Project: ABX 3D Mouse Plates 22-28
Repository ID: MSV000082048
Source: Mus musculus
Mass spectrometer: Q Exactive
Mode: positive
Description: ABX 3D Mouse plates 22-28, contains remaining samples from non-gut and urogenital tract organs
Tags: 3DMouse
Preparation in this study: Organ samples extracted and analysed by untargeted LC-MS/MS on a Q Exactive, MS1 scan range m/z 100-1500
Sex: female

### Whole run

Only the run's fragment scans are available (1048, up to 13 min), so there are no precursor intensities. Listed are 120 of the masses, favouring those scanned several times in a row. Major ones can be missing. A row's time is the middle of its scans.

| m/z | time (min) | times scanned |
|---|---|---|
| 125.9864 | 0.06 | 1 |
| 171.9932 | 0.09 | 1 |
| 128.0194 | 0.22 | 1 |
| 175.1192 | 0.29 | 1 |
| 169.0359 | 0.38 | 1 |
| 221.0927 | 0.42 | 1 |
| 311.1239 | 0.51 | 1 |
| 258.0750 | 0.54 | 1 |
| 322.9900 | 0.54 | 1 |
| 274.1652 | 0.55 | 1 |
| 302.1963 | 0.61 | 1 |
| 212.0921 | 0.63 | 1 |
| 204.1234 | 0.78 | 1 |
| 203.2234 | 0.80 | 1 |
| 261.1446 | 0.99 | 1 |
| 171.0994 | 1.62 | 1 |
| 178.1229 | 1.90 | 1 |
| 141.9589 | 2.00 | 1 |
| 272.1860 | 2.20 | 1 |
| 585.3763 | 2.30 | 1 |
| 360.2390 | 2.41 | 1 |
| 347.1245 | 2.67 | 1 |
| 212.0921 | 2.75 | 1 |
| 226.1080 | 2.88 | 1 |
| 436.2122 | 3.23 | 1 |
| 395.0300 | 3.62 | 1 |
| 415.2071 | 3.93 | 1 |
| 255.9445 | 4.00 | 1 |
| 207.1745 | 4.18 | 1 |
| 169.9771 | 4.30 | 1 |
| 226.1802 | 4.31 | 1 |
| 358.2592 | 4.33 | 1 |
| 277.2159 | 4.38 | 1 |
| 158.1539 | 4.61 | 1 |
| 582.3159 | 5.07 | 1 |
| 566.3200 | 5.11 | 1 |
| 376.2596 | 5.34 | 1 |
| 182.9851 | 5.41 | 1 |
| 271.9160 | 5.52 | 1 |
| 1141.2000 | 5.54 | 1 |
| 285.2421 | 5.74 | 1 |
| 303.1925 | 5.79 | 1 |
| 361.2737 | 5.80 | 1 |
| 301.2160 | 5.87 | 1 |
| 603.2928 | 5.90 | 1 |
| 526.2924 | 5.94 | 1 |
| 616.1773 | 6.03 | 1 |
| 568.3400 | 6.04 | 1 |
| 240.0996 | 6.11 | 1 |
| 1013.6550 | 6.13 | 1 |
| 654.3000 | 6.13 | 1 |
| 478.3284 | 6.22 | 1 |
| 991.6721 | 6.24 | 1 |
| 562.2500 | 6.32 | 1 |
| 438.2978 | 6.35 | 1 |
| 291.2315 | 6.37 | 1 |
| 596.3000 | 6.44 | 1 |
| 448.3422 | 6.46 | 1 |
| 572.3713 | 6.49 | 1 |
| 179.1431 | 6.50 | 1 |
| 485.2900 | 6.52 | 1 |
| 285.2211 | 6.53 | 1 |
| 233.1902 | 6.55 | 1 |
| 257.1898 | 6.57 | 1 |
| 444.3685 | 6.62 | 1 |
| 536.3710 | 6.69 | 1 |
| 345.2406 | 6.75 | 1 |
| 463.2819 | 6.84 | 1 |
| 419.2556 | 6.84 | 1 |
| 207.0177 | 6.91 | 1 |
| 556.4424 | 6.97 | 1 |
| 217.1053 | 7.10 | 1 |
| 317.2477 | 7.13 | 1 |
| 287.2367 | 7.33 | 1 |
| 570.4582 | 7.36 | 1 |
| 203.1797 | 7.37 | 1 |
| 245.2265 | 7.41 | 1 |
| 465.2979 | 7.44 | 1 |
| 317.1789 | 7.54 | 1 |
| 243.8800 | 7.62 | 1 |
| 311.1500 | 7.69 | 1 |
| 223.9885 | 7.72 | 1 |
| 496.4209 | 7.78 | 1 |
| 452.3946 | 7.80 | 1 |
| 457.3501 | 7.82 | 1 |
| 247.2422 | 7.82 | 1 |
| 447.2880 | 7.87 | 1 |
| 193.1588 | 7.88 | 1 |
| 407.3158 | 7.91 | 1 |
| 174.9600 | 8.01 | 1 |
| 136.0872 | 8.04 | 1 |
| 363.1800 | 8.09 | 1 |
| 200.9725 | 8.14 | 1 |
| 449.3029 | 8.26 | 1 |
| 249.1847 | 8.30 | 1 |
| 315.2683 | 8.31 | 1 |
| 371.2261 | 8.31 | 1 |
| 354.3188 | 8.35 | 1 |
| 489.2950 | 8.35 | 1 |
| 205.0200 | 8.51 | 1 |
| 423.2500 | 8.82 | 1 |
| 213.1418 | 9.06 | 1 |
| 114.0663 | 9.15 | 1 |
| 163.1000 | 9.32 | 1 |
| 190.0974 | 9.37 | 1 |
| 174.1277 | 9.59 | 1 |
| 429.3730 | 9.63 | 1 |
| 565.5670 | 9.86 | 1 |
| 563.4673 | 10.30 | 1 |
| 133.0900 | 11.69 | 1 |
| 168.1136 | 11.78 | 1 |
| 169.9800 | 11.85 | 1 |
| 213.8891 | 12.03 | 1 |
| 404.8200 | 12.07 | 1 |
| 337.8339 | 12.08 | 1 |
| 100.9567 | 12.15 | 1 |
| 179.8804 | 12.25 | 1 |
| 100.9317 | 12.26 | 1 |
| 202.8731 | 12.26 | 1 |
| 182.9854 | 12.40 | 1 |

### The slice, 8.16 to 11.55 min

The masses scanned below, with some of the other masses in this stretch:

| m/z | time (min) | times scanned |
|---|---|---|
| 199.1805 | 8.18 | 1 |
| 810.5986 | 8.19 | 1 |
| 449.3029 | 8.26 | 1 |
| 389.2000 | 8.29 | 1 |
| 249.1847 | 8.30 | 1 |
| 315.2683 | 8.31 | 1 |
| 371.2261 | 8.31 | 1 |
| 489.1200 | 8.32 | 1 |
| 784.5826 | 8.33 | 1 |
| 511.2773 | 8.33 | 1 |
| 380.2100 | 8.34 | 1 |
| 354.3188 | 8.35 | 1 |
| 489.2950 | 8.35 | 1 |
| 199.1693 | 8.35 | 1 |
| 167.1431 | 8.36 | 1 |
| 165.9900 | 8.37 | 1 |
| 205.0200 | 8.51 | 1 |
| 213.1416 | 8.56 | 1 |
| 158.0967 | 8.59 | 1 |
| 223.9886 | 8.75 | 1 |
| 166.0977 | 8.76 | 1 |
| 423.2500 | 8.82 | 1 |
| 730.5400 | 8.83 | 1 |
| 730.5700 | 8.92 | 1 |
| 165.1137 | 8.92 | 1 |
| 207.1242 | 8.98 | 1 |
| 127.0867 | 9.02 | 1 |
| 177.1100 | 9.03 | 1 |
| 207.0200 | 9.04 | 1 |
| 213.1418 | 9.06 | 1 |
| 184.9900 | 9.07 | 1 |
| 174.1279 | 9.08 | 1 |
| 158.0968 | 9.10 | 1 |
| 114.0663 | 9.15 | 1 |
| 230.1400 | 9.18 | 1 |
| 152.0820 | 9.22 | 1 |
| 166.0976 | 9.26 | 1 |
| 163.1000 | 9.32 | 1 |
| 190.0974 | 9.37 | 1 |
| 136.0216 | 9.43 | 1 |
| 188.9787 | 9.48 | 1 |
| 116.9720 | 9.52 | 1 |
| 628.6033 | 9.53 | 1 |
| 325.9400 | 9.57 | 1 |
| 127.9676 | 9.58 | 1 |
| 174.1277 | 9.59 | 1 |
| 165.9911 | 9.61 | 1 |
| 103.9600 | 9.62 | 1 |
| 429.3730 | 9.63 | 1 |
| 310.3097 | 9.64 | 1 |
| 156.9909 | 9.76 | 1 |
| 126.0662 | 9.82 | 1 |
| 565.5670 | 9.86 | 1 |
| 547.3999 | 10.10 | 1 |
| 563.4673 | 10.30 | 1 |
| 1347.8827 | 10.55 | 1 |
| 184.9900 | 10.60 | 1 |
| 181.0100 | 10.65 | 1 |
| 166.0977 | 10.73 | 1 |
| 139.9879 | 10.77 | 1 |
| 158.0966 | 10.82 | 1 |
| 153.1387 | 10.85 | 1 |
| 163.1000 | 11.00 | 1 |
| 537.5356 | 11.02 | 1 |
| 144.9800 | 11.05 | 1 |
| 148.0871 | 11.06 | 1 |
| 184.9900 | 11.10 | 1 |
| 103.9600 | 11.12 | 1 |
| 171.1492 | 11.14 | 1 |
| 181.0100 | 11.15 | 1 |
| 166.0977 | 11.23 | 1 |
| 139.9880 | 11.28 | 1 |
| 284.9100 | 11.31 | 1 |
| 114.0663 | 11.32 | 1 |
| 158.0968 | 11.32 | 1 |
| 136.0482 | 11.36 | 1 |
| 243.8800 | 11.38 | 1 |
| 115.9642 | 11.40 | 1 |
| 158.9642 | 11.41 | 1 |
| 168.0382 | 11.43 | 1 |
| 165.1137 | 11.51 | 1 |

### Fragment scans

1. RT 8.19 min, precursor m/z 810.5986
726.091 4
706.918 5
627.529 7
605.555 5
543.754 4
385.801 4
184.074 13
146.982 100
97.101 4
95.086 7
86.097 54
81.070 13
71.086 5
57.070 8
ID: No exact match. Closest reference: PC 34:0 ([M+Na]+ 784.5827), shifted by +26.0157 (+C2H2). Likely C44H86NO8P, observed as [M+Na]+. The formula is firmer than the structure.
Peaks: 146.982 C2H5NaO4P+; 97.101 C7H13+; 95.086 C7H11+; 86.097 C5H12N+; 81.070 C6H9+; 71.086 C5H11+

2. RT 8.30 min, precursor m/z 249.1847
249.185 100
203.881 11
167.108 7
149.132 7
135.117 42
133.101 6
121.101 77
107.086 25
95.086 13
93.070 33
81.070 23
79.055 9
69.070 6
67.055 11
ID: Composition C16H25O2+; not identified further. (p = 1.00).
Peaks: 249.185 C16H25O2+ precursor; 167.108 C10H15O2+ (loss of C6H10); 149.132 C11H17+ (loss of C5H8O2); 135.117 C10H15+ (loss of C6H10O2); 133.101 C10H13+ (loss of C6H12O2); 121.101 C9H13+ (loss of C7H12O2); 107.086 C8H11+ (loss of C8H14O2); 95.086 C7H11+ (loss of C9H14O2); 93.070 C7H9+ (loss of C9H16O2); 81.070 C6H9+ (loss of C10H16O2); 79.055 C6H7+ (loss of C10H18O2); 69.070 C5H9+ (loss of C11H16O2); 67.055 C5H7+ (loss of C11H18O2)

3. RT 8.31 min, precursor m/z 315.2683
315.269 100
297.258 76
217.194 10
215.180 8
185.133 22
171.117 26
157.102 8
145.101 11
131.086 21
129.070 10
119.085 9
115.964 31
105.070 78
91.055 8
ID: A weak lead: FA 22:4, C22H36O2, [M+H-H2O]+. (p = 0.63).
Peaks: 315.269 C22H35O+ precursor; 297.258 C22H33+ (loss of H2O); 215.180 C16H23+ (loss of C6H12O); 185.133 C14H17+ (loss of C8H18O); 171.117 C13H15+ (loss of C9H20O); 157.102 C12H13+ (loss of C10H22O); 145.101 C11H13+ (loss of C11H22O); 131.086 C10H11+ (loss of C12H24O); 129.070 C10H9+ (loss of C12H26O); 119.085 C9H11+ (loss of C13H24O); 105.070 C8H9+; 91.055 C7H7+

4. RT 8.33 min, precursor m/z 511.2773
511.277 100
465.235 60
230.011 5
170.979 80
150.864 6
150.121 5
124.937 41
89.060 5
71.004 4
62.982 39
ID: Losses from the precursor: C2H6O to 465.235. Small ions: 89.060 C4H9O2+.

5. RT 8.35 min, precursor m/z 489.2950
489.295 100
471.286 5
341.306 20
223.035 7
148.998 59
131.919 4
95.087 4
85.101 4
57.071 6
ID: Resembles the [M+Na]+ spectrum of LPA 18:0 (m/z 461.2639); the precursor differs by +C2H4. Ion C23H47NaO7P+, neutral C23H47O7P. Most simply C2H4 more (chain two carbons longer, or two methyls), position undetermined. Treat the relationship as a lead only.
Peaks: 489.295 C23H47NaO7P+ precursor; 471.286 C23H45NaO6P+ (loss of H2O); 341.306 C21H41O3+ (loss of C2H6NaO4P); 223.035 C5H13NaO6P+; 148.998 C2H7NaO4P+; 95.087 C7H11+; 85.101 C6H13+; 57.071 C4H9+

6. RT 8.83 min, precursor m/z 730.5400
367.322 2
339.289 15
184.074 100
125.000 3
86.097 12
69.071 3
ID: Lipid: PC 32:2 (C40H76NO8P, [M+H]+).
Peaks: 339.289 C21H39O3+; 184.074 C5H15NO4P+; 86.097 C5H12N+

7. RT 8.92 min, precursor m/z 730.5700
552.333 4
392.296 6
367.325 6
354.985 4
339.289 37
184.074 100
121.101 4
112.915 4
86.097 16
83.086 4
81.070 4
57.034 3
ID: Best ion formula, uncertain: C41H81NO7P+. A better scan would help confirm this. (p = 0.82).
Peaks: 392.296 C27H38NO+; 339.289 C21H39O3+; 184.074 C5H15NO4P+; 121.101 C9H13+; 86.097 C5H12N+; 81.070 C6H9+

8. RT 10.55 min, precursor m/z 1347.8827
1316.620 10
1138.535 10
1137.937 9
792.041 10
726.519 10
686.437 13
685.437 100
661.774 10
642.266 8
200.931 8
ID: Best ion formula, uncertain: C84H126NaO8P2+. Another ion of the same compound would help confirm this. Much of the strong signal is not assigned to this ion.

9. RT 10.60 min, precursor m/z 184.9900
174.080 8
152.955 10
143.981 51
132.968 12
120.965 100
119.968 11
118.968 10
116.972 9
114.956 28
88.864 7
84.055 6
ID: Likely inorganic or metal-containing ion. (p = 0.80)

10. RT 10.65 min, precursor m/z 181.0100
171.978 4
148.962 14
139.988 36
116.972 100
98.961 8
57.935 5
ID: Likely inorganic or metal-containing ion. (p = 0.80)

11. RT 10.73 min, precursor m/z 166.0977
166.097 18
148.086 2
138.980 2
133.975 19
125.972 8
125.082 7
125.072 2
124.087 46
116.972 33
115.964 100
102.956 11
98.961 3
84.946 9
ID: Composition C8H12N3O+; not identified further. A better scan would help confirm this. Much of the strong signal is not assigned to this ion.

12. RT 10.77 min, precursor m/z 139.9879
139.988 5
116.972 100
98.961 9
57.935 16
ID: Likely inorganic or metal-containing ion. (p = 0.80)

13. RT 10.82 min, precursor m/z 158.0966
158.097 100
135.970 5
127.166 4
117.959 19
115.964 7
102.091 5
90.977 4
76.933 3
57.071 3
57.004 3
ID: Likely inorganic or metal-containing ion. (p = 0.80)

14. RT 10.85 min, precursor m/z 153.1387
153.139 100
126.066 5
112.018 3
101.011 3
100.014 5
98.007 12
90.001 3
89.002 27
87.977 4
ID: Best ion formula, uncertain: C9H17N2+. A better scan would help confirm this.

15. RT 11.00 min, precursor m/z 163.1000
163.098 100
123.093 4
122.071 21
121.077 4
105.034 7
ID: Best ion formula, uncertain: C8H11N4+. (p = 0.89).
Peaks: 163.098 C8H11N4+ precursor; 123.093 C7H11N2+ (loss of CN2); 122.071 C6H8N3+ (loss of C2H3N); 121.077 C7H9N2+ (loss of CH2N2)

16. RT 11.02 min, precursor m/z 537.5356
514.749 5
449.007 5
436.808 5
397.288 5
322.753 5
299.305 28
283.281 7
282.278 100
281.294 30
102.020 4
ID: Tentatively N-[2-(hexadecanoylamino)ethyl]hexadecanamide, CCCCCCCCCCCCCCCC(=O)NCCNC(=O)CCCCCCCCCCCCCCC or a related isomer (C34H68N2O2, [M+H]+). (p = 0.67). Class: Fatty Acyls.
Peaks: 299.305 C18H39N2O+; 282.278 C18H36NO+; 281.294 C18H37N2+

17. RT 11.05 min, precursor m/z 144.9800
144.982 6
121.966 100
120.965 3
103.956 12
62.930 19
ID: Likely inorganic or metal-containing ion. A better scan would help confirm this. (p = 0.78)

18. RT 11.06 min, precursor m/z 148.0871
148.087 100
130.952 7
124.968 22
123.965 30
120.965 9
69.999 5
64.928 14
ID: Best ion formula, uncertain: C8H10N3+. A better scan would help confirm this.

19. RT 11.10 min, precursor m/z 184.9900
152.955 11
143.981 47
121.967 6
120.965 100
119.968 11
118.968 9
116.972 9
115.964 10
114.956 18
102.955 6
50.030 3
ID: Likely inorganic or metal-containing ion. (p = 0.80)

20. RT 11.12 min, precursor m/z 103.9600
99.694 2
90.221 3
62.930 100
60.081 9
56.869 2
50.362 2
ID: Likely inorganic or metal-containing ion. A better scan would help confirm this. (p = 0.78)

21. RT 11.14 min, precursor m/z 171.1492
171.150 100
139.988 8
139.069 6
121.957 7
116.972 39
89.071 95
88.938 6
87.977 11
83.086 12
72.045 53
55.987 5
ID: [M+H]+ of C9H18N2O; best candidate, uncertain: 3-Cyclohexyl-1,1-dimethylurea, CN(C)C(=O)NC1CCCCC1. (p = 0.56).
Peaks: 171.150 C9H19N2O+ precursor; 89.071 C3H9N2O+ (loss of C6H10); 83.086 C6H11+ (loss of C3H8N2O); 72.045 C3H6NO+ (loss of C6H13N)
Possible structures for C9H18N2O [M+H]+ (probability): 3-Cyclohexyl-1,1-dimethylurea, CN(C)C(=O)NC1CCCCC1 (0.56); other (0.44)

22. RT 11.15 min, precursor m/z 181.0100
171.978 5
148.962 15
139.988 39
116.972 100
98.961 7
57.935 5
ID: Likely inorganic or metal-containing ion. (p = 0.80)

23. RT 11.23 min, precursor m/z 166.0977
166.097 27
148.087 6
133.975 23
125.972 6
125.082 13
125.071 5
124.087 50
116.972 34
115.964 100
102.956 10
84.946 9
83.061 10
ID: Composition C8H12N3O+; not identified further. A better scan would help confirm this. Much of the strong signal is not assigned to this ion.

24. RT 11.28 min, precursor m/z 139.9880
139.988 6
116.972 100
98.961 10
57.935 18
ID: Likely inorganic or metal-containing ion. (p = 0.80)

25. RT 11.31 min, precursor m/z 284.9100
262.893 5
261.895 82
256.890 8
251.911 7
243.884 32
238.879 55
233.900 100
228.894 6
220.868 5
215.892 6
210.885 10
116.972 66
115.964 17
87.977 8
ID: Likely inorganic or metal-containing ion. (p = 0.80)

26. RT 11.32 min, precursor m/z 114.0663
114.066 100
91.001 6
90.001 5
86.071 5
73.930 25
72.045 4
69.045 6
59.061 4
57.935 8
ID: Likely formula C4H7N3O ([M+H]+, ion C4H8N3O+).

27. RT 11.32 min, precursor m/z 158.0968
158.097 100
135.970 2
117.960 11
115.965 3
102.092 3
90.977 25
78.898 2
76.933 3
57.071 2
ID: Likely inorganic or metal-containing ion. A better scan would help confirm this. (p = 0.77)

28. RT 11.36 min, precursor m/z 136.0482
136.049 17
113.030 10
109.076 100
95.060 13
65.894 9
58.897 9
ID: Elutes with scan 26, and together they fit one molecule, C4H7N3O, as [M+H]+ there and [M+Na]+ here. So this ion is probably C4H7N3NaO+.

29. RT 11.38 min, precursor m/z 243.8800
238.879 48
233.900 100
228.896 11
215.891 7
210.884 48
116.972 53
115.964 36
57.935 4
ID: Likely inorganic or metal-containing ion. (p = 0.80)

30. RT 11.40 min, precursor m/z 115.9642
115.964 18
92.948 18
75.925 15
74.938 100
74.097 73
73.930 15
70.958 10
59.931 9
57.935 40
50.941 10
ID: Likely inorganic or metal-containing ion. (p = 0.80)

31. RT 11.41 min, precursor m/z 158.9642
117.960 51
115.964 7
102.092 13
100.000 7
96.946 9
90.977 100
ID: Likely salt cluster ion. (p = 0.80)

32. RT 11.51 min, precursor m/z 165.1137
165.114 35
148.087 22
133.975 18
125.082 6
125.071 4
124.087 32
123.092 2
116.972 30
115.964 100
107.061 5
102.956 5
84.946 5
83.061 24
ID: Best ion formula, uncertain: C8H13N4+. A better scan would help confirm this. Much of the strong signal is not assigned to this ion.

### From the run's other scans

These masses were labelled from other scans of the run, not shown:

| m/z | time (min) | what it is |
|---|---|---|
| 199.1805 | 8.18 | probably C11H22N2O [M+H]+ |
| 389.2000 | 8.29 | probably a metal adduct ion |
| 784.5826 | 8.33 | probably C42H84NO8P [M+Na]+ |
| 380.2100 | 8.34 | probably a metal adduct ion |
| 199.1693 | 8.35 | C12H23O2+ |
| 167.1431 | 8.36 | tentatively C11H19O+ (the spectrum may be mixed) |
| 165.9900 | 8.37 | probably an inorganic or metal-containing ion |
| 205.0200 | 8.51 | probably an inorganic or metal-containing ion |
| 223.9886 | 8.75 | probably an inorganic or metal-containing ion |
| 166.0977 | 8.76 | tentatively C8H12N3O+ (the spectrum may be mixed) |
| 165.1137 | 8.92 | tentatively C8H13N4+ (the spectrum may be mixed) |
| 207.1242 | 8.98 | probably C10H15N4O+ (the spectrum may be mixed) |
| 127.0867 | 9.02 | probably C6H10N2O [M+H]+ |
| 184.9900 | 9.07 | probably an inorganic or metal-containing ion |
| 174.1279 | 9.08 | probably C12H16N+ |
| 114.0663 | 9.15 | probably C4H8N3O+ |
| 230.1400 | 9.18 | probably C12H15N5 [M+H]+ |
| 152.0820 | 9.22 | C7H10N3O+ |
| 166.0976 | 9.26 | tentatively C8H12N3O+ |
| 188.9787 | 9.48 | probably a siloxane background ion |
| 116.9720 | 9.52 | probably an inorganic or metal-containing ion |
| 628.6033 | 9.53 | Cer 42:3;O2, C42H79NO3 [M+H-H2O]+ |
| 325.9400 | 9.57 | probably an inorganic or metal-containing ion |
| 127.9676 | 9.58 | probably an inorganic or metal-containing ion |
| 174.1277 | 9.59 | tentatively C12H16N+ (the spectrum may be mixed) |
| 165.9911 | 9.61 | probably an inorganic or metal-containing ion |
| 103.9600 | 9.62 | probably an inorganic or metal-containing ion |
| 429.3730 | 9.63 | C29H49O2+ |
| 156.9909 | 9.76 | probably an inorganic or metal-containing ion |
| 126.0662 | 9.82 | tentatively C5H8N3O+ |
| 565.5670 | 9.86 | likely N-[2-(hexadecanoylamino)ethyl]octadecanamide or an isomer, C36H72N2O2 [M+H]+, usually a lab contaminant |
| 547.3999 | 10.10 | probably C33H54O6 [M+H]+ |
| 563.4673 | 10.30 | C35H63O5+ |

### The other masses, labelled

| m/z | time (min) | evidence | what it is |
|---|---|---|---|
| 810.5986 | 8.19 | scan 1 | probably C44H86NO8P [M+Na]+ |
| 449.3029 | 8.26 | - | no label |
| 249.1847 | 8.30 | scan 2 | C16H25O2+ |
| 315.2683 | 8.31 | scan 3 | tentatively FA 22:4, C22H36O2 [M+H-H2O]+ |
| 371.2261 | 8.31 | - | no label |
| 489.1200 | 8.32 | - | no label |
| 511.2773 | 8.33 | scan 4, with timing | probably [M+2Na-H]+ of the molecule that gives 489.2950 (C23H47O7P) |
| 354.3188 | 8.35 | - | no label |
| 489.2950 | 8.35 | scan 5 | probably C23H47O7P [M+Na]+ |
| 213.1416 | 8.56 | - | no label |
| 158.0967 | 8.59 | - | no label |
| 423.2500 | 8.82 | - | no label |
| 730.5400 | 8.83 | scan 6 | PC 32:2, C40H76NO8P [M+H]+ |
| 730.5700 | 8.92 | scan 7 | tentatively C41H81NO7P+ |
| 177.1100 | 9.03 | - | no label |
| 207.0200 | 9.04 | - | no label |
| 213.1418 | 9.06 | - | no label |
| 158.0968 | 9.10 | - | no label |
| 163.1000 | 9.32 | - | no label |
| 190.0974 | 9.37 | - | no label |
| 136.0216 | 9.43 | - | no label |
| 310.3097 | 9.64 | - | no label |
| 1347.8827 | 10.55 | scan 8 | tentatively C84H126NaO8P2+ (the spectrum may be mixed) |
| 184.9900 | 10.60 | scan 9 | probably an inorganic or metal-containing ion |
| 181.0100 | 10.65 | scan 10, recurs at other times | probably an inorganic or metal-containing ion (perhaps background, or a peak's tail) |
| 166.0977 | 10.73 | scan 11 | probably C8H12N3O+ (the spectrum may be mixed) |
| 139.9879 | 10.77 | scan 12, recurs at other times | probably an inorganic or metal-containing ion (perhaps background, or a peak's tail) |
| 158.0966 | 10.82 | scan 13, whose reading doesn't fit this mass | no label |
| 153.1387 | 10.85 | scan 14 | tentatively C9H17N2+ |
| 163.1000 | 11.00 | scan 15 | tentatively C8H11N4+ |
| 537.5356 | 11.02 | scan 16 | tentatively N-[2-(hexadecanoylamino)ethyl]hexadecanamide or an isomer, C34H68N2O2 [M+H]+, usually a lab contaminant |
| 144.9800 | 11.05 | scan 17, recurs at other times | probably an inorganic or metal-containing ion (perhaps background, or a peak's tail) |
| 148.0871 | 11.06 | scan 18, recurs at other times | tentatively C8H10N3+ (perhaps background, or a peak's tail) |
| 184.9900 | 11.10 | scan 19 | probably an inorganic or metal-containing ion |
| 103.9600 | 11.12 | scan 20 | probably an inorganic or metal-containing ion |
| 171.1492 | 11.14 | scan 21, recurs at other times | tentatively 3-Cyclohexyl-1,1-dimethylurea, C9H18N2O [M+H]+ (perhaps background, or a peak's tail) |
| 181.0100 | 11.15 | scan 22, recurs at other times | probably an inorganic or metal-containing ion (perhaps background, or a peak's tail) |
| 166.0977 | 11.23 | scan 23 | probably C8H12N3O+ (the spectrum may be mixed) |
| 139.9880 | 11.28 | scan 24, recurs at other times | probably an inorganic or metal-containing ion (perhaps background, or a peak's tail) |
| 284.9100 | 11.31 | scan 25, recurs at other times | probably an inorganic or metal-containing ion (perhaps background, or a peak's tail) |
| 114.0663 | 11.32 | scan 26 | probably C4H7N3O [M+H]+ |
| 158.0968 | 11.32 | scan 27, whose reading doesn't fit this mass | no label |
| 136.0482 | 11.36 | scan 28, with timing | probably [M+Na]+ of the molecule that gives 114.0663 (C4H7N3O) |
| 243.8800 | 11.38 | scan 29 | probably an inorganic or metal-containing ion |
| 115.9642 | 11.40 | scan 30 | probably an inorganic or metal-containing ion |
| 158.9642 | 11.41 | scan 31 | probably a salt cluster ion |
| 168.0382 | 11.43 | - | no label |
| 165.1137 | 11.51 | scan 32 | tentatively C8H13N4+ (the spectrum may be mixed) |

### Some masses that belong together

- At 8.35 min, 2 masses probably come from one molecule, C23H47O7P: 489.2950 [M+Na]+ and 511.2773 [M+2Na-H]+.
- At 11.32 min, 2 masses probably come from one molecule, C4H7N3O: 114.0663 [M+H]+ and 136.0482 [M+Na]+.